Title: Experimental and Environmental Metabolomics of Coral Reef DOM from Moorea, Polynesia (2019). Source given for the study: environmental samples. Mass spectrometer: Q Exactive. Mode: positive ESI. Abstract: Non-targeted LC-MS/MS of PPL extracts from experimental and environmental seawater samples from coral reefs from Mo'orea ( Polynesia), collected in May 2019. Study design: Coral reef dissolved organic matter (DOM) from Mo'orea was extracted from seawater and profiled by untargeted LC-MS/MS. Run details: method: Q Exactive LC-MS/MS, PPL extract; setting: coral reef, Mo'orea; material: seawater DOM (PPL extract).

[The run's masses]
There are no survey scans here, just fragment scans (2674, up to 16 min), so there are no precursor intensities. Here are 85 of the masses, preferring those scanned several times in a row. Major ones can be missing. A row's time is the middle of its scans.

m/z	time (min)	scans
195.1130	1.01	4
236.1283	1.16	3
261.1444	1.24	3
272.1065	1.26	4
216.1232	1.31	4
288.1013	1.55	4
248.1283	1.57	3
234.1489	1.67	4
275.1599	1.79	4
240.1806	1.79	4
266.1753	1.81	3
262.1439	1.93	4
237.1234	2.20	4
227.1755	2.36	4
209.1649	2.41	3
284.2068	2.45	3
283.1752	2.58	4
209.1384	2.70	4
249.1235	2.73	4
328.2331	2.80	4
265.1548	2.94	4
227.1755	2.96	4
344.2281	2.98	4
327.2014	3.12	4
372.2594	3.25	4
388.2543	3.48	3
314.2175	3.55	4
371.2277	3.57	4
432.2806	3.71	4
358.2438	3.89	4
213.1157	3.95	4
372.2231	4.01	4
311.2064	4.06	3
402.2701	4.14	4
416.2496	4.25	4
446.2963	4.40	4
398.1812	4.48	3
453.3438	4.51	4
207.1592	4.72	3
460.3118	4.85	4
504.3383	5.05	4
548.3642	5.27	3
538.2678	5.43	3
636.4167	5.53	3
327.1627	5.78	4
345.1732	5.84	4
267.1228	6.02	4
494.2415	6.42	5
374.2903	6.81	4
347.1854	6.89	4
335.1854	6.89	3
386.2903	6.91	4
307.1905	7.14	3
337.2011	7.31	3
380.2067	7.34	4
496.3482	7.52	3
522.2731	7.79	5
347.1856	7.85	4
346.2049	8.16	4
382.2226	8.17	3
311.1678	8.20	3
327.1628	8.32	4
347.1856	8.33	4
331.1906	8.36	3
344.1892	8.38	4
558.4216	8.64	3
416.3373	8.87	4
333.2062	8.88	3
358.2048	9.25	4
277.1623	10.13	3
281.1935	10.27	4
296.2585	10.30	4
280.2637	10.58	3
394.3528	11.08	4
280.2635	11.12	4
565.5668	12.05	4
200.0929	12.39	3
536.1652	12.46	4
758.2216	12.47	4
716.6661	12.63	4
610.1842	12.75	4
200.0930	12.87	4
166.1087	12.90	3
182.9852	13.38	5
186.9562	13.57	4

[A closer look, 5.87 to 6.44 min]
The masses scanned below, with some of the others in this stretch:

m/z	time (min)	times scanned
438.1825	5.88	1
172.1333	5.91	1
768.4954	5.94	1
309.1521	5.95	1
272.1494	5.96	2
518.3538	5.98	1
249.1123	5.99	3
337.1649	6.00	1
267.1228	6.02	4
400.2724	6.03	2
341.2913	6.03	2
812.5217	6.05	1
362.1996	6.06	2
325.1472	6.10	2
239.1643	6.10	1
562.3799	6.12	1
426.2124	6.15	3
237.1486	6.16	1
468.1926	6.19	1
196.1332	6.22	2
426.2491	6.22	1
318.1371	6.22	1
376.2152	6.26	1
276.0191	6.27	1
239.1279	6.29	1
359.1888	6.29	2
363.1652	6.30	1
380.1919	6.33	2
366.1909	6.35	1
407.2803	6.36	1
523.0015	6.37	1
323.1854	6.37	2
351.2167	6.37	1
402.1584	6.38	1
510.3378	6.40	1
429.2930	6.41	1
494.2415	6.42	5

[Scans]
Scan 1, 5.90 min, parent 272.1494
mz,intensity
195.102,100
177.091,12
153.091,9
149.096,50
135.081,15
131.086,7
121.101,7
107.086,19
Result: Ion C13H22NO5+, likely [M+NH4]+ of C13H18O5; structure open. Estimated probability 0.99.
Peak formulas, by exact mass:
195.102 C11H15O3+ loss of C2H7NO2
177.091 C11H13O2+
153.091 C9H13O2+
149.096 C10H13O+
135.081 C9H11O+
131.086 C10H11+
107.086 C8H11+

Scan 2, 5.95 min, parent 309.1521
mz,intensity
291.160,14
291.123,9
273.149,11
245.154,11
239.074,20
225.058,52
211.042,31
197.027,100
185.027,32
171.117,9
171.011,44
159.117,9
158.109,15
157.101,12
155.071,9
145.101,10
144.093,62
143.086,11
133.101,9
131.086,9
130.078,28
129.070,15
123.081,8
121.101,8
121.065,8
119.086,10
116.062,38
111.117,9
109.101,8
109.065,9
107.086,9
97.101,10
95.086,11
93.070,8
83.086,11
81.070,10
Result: Best ion formula, uncertain: C17H25O3S+. Another ion of the same compound would help confirm this. Estimated probability 0.77.
Peak formulas, by exact mass:
273.149 C17H21O3+
245.154 C16H21O2+ loss of CH4OS
239.074 C12H15O3S+ loss of C5H10
225.058 C11H13O3S+ loss of C6H12
211.042 C10H11O3S+ loss of C7H14
197.027 C9H9O3S+
185.027 C8H9O3S+
171.117 C13H15+
171.011 C7H7O3S+
159.117 C12H15+
158.109 C12H14+•
157.101 C12H13+
155.071 C8H11O3+
145.101 C11H13+
144.093 C11H12+•
143.086 C11H11+
133.101 C10H13+
131.086 C10H11+
130.078 C10H10+•
129.070 C10H9+
123.081 C8H11O+
121.065 C8H9O+
119.086 C9H11+
116.062 C9H8+•
111.117 C8H15+
109.101 C8H13+
109.065 C7H9O+
107.086 C8H11+
97.101 C7H13+
95.086 C7H11+
93.070 C7H9+
83.086 C6H11+
81.070 C6H9+

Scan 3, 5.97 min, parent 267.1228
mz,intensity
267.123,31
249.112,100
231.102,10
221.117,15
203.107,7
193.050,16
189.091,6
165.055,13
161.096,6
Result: Ion C14H19O5+, likely [M+H]+ of C14H18O5; structure open. Estimated probability 0.91.
Peak formulas, by exact mass:
267.123 C14H19O5+ (precursor)
249.112 C14H17O4+ loss of H2O
231.102 C14H15O3+ loss of 2 H2O
221.117 C13H17O3+ loss of CH2O2
203.107 C13H15O2+ loss of CH2O2 + H2O
193.050 C10H9O4+ loss of C4H10O
189.091 C12H13O2+ loss of C2H6O3
165.055 C9H9O3+
161.096 C11H13O+

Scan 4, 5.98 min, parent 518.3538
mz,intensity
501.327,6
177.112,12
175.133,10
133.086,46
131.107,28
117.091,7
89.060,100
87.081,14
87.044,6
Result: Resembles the [M+NH4]+ spectrum of dodecaethylene glycol (OCCOCCOCCOCCOCCOCCOCCOCCOCCOCCOCCOCCO, m/z 564.3590); the precursor differs by -CH2O2. That gives C23H48O11 ([M+NH4]+). The scaffold is a hypothesis.
Peak formulas, by exact mass:
501.327 C23H49O11+ loss of NH3
177.112 C8H17O4+
175.133 C9H19O3+
133.086 C6H13O3+
131.107 C7H15O2+
117.091 C6H13O2+
89.060 C4H9O2+
87.081 C5H11O+
87.044 C4H7O2+

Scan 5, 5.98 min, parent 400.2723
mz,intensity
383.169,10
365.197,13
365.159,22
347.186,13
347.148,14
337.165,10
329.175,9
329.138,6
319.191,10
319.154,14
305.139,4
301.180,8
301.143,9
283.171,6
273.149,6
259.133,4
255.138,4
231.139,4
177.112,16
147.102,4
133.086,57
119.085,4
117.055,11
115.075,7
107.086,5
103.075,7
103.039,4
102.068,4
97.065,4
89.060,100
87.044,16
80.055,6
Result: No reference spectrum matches. No confident formula. By mass alone: 133.086 C6H13O3+, 117.055 C5H9O3+, 115.075 C6H11O2+, 103.075 C5H11O2+, 89.060 C4H9O2+, 87.044 C4H7O2+. Commonly read as 133.086 (polyethylene glycol unit), 89.060 (polyethylene glycol unit), though other structures fit.

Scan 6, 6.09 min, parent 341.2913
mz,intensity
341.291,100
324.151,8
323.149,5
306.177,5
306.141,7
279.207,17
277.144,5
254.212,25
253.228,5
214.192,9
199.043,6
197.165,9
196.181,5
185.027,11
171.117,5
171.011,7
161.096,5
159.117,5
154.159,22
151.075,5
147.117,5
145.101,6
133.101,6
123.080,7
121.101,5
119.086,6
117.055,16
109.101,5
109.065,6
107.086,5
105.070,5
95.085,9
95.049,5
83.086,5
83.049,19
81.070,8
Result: Best ion formula, uncertain: C18H37N4O2+. This scan alone may not settle the call. Estimated probability 0.87.
Peak formulas, by exact mass:
341.291 C18H37N4O2+ (precursor)
254.212 C15H28NO2+ loss of C3H9N3
253.228 C15H29N2O+ loss of C3H8N2O
214.192 C11H24N3O+
197.165 C11H21N2O+
196.181 C11H22N3+
171.117 C13H15+
161.096 C11H13O+
159.117 C12H15+
154.159 C10H20N+
151.075 C9H11O2+
147.117 C11H15+
145.101 C11H13+
133.101 C10H13+
123.080 C8H11O+
119.086 C9H11+
109.101 C8H13+
109.065 C7H9O+
107.086 C8H11+
105.070 C8H9+
95.085 C7H11+
95.049 C6H7O+
83.086 C6H11+
83.049 C5H7O+
81.070 C6H9+

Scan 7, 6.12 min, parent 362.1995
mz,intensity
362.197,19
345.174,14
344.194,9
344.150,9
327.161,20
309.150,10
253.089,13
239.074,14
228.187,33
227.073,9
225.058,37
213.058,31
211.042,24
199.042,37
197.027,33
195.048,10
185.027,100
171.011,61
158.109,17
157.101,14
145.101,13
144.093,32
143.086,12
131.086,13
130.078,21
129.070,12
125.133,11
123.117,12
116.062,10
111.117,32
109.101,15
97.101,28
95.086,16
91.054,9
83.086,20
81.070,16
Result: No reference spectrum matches. Tentative formulas, best first: C17H32NO5S+ 0.17. Precursor loses NH3 to 345.174. By mass alone: 157.101 C12H13+, 145.101 C11H13+, 143.086 C11H11+, 131.086 C10H11+, 129.070 C10H9+, 125.133 C9H17+, 123.117 C9H15+, 111.117 C8H15+, 109.101 C8H13+, 97.101 C7H13+, 95.086 C7H11+, 91.054 C7H7+, 83.086 C6H11+, 81.070 C6H9+.

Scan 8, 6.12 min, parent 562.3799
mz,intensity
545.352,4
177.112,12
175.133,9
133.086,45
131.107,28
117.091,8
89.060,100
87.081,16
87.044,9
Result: Ion C25H56NO12+, likely [M+NH4]+ of C25H52O12; structure open. Estimated probability 0.99. Likely class: Organooxygen compounds.
Peak formulas, by exact mass:
545.352 C25H53O12+ loss of NH3
177.112 C8H17O4+
175.133 C9H19O3+
133.086 C6H13O3+
131.107 C7H15O2+
117.091 C6H13O2+
89.060 C4H9O2+
87.081 C5H11O+
87.044 C4H7O2+
Ranked candidates for C25H52O12 [M+NH4]+:
CCCOCCOCCOCCOCCOCCOCCOCCOCCOCCOCCOCCO 0.43
CC(C)OCCOCCOCCOCCOCCOCCOCCOCCOCCOCCOCCO 0.24
none of these 0.33

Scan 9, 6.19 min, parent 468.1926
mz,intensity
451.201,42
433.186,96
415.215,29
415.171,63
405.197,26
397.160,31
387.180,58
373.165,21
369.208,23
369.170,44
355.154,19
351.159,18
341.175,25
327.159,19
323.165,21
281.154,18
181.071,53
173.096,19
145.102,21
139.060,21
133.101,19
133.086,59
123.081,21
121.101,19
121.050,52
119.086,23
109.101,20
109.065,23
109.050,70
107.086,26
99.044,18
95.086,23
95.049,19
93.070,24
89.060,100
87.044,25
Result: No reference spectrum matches. No confident formula. By mass alone: 145.102 C11H13+, 133.101 C10H13+, 133.086 C6H13O3+, 123.081 C8H11O+, 121.050 C4H9O4+, 119.086 C9H11+, 109.101 C8H13+, 109.065 C7H9O+, 109.050 C3H9O4+, 107.086 C8H11+, 99.044 C5H7O2+, 95.086 C7H11+, 95.049 C6H7O+, 93.070 C7H9+, 89.060 C4H9O2+, 87.044 C4H7O2+. Commonly read as 133.086 (polyethylene glycol unit), 89.060 (polyethylene glycol unit), though other structures fit.

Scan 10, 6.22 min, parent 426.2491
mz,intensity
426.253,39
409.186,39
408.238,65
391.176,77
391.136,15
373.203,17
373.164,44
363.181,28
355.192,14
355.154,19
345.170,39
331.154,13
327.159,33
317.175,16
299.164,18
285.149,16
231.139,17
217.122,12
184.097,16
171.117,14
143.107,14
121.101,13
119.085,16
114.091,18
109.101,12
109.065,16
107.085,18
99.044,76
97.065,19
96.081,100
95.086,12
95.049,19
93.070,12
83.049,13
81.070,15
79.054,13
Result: Best ion formula, uncertain: C22H36NO7+. This scan alone may not settle the call. Estimated probability 0.73.
Peak formulas, by exact mass:
426.253 C22H36NO7+ (precursor)
408.238 C22H34NO6+ loss of H2O
363.181 C20H27O6+
355.192 C22H27O4+
345.170 C20H25O5+
331.154 C19H23O5+
327.159 C20H23O4+
317.175 C19H25O4+
299.164 C19H23O3+
231.139 C15H19O2+
217.122 C14H17O2+
184.097 C9H14NO3+
171.117 C13H15+
143.107 C8H15O2+
119.085 C9H11+
114.091 C6H12NO+
109.101 C8H13+
109.065 C7H9O+
107.085 C8H11+
99.044 C5H7O2+
97.065 C6H9O+
96.081 C6H10N+
95.086 C7H11+
95.049 C6H7O+
93.070 C7H9+
83.049 C5H7O+
81.070 C6H9+
79.054 C6H7+

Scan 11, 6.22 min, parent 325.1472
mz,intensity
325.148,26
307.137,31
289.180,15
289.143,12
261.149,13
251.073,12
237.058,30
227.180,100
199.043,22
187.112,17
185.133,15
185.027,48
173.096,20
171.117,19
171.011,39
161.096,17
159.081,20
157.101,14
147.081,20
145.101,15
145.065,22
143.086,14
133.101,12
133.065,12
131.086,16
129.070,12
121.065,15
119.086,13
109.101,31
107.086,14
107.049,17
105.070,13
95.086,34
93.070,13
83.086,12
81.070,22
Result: Best ion formula, uncertain: C17H25O4S+. May be an in-source fragment. Estimated probability 0.74.
Peak formulas, by exact mass:
325.148 C17H25O4S+ (precursor)
307.137 C17H23O3S+ loss of H2O
289.143 C17H21O4+
261.149 C16H21O3+ loss of CH4OS
251.073 C13H15O3S+ loss of C4H10O
237.058 C12H13O3S+ loss of C5H12O
227.180 C17H23+ loss of H2O4S
199.043 C9H11O3S+
187.112 C13H15O+
185.133 C14H17+
185.027 C8H9O3S+
173.096 C12H13O+
171.117 C13H15+
171.011 C7H7O3S+
161.096 C11H13O+
159.081 C11H11O+
157.101 C12H13+
147.081 C10H11O+
145.101 C11H13+
145.065 C10H9O+
143.086 C11H11+
133.101 C10H13+
133.065 C9H9O+
131.086 C10H11+
129.070 C10H9+
121.065 C8H9O+
119.086 C9H11+
109.101 C8H13+
107.086 C8H11+
107.049 C7H7O+
105.070 C8H9+
95.086 C7H11+
93.070 C7H9+
83.086 C6H11+
81.070 C6H9+

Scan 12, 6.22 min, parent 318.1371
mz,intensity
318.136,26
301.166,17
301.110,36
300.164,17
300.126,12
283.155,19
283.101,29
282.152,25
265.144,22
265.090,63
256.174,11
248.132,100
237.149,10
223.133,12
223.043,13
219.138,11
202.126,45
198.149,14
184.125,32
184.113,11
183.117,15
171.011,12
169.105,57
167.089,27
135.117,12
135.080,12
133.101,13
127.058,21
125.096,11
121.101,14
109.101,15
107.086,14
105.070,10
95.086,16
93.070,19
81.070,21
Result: Best ion formula, uncertain: C14H24NO5S+. Estimated probability 0.84.
Peak formulas, by exact mass:
318.136 C14H24NO5S+ (precursor)
301.110 C14H21O5S+ loss of NH3
300.126 C14H22NO4S+ loss of H2O
283.101 C14H19O4S+ loss of H2O + NH3
265.090 C14H17O3S+ loss of 2 H2O + NH3
248.132 C11H22NO3S+ loss of C3H2O2
237.149 C14H21O3+ loss of H3NO2S
223.133 C13H19O3+ loss of CH5NO2S
223.043 C11H11O3S+
219.138 C14H19O2+
202.126 C10H20NOS+
198.149 C11H20NO2+
171.011 C7H7O3S+
169.105 C10H17S+
167.089 C10H15S+
135.117 C10H15+
135.080 C9H11O+
133.101 C10H13+
127.058 C7H11S+
125.096 C8H13O+
109.101 C8H13+
107.086 C8H11+
105.070 C8H9+
95.086 C7H11+
93.070 C7H9+
81.070 C6H9+

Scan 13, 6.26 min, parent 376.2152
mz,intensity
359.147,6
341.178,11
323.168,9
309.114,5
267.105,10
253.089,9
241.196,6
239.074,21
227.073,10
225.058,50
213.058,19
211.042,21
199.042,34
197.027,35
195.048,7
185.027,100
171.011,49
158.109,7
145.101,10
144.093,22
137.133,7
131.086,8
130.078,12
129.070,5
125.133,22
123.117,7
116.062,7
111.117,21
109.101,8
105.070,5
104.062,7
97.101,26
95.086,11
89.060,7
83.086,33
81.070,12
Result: Ion C18H34NO5S+, likely [M+NH4]+ of C18H30O5S; structure open. Estimated probability 0.94.
Peak formulas, by exact mass:
341.178 C18H29O4S+ loss of H2O + NH3
323.168 C18H27O3S+ loss of 2 H2O + NH3
199.042 C9H11O3S+
197.027 C9H9O3S+
195.048 C10H11O2S+
185.027 C8H9O3S+
171.011 C7H7O3S+
145.101 C11H13+
144.093 C11H12+•
137.133 C10H17+
131.086 C10H11+
130.078 C10H10+•
129.070 C10H9+
125.133 C9H17+
123.117 C9H15+
111.117 C8H15+
109.101 C8H13+
105.070 C8H9+
97.101 C7H13+
95.086 C7H11+
83.086 C6H11+
81.070 C6H9+

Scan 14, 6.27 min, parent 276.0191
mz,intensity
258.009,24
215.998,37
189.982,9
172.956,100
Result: Ion C11H12Cl2NO3+, likely [M+H]+ of C11H11Cl2NO3; structure open. Estimated probability 0.99. Likely class: Benzene and substituted derivatives.
Peak formulas, by exact mass:
258.009 C11H10Cl2NO2+ loss of H2O
215.998 C9H8Cl2NO+ loss of C2H4O2
189.982 C7H6Cl2NO+ loss of C4H6O2
172.956 C7H3Cl2O+
Ranked candidates for C11H11Cl2NO3 [M+H]+:
3-[(2,4-dichlorobenzoyl)amino]butanoic acid, CC(CC(=O)O)NC(=O)c1ccc(Cl)cc1Cl 0.06
3-[(2,6-dichlorobenzoyl)amino]butanoic acid, CC(CC(=O)O)NC(=O)c1c(Cl)cccc1Cl 0.04
none of these 0.90

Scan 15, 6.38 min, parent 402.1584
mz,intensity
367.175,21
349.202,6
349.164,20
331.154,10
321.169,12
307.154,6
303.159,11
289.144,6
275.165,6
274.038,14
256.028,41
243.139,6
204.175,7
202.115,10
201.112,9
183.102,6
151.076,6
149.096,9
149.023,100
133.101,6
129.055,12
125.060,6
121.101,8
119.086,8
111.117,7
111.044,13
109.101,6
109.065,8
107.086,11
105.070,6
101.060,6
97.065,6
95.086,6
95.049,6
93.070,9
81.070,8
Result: Ion C18H28NO7S+, likely [M+H]+ of C18H27NO7S; structure open. Estimated probability 0.93.
Peak formulas, by exact mass:
321.169 C18H25O5+ loss of H3NO2S
307.154 C17H23O5+ loss of CH5NO2S
303.159 C18H23O4+
289.144 C17H21O4+
275.165 C17H23O3+
274.038 C10H12NO6S+
256.028 C10H10NO5S+
243.139 C16H19O2+
204.175 C14H22N+
201.112 C10H17O4+
183.102 C10H15O3+
151.076 C9H11O2+
149.096 C10H13O+
149.023 C8H5O3+
133.101 C10H13+
129.055 C6H9O3+
125.060 C7H9O2+
119.086 C9H11+
111.117 C8H15+
111.044 C6H7O2+
109.101 C8H13+
109.065 C7H9O+
107.086 C8H11+
105.070 C8H9+
101.060 C5H9O2+
97.065 C6H9O+
95.086 C7H11+
95.049 C6H7O+
93.070 C7H9+
81.070 C6H9+

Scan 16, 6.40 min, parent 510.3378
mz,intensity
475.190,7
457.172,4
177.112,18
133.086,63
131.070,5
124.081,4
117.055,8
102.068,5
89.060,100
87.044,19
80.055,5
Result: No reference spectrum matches. No confident formula. By mass alone: 133.086 C6H13O3+, 117.055 C5H9O3+, 89.060 C4H9O2+, 87.044 C4H7O2+. Commonly read as 133.086 (polyethylene glycol unit), 89.060 (polyethylene glycol unit), though other structures fit.

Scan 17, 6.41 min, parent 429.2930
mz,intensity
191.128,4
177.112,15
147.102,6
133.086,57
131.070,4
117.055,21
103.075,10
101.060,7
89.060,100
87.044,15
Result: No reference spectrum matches. No confident formula. By mass alone: 147.102 C7H15O3+, 133.086 C6H13O3+, 117.055 C5H9O3+, 103.075 C5H11O2+, 101.060 C5H9O2+, 89.060 C4H9O2+, 87.044 C4H7O2+. Commonly read as 133.086 (polyethylene glycol unit), 89.060 (polyethylene glycol unit), though other structures fit.

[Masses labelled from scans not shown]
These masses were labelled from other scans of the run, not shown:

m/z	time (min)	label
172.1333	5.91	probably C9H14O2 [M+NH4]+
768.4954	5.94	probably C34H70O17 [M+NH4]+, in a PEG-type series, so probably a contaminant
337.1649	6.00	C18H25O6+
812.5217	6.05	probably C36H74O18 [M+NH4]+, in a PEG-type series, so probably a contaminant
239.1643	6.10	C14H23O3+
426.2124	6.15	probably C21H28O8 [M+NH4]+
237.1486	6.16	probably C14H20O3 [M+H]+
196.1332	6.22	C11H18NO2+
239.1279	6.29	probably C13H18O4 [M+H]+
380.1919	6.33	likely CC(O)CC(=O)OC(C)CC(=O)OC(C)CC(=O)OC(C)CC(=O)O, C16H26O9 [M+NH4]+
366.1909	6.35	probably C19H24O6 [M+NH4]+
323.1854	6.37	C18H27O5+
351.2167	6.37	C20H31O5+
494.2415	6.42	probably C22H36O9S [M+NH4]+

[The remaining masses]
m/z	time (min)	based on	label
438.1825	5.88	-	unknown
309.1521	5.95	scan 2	tentatively C17H25O3S+
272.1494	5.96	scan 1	probably C13H18O5 [M+NH4]+
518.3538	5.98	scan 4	probably C23H48O11 [M+NH4]+, in a PEG-type series, so probably a contaminant
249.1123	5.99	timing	probably [M+H-H2O]+ of the molecule that gives 267.1228 (C14H18O5)
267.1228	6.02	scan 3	probably C14H18O5 [M+H]+
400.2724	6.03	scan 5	unknown
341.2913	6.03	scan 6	tentatively C18H37N4O2+
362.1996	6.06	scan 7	unknown
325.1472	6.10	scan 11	tentatively C17H25O4S+
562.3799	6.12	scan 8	probably C25H52O12 [M+NH4]+, in a PEG-type series, so probably a contaminant
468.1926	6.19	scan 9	unknown
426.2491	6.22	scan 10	tentatively C22H36NO7+
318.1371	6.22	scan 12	tentatively C14H24NO5S+
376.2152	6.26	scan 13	probably C18H30O5S [M+NH4]+
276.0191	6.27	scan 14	probably C11H11Cl2NO3 [M+H]+
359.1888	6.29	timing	probably [M+H]+ of the molecule that gives 376.2152 (C18H30O5S)
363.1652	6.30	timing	probably [M+H]+ of the molecule that gives 380.1919 (C16H26O9)
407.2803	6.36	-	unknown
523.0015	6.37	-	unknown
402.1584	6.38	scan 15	probably C18H27NO7S [M+H]+
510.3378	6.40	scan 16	unknown
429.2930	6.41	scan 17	unknown

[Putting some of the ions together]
- At 6.02 min, 2 masses probably come from one molecule, C14H18O5: 267.1228 [M+H]+ and 249.1123 [M+H-H2O]+.
- At 6.26 min, 2 masses probably come from one molecule, C18H30O5S: 376.2152 [M+NH4]+ and 359.1888 [M+H]+.
- At 6.33 min, 2 masses probably come from one molecule, likely CC(O)CC(=O)OC(C)CC(=O)OC(C)CC(=O)OC(C)CC(=O)O (C16H26O9): 380.1919 [M+NH4]+ and 363.1652 [M+H]+.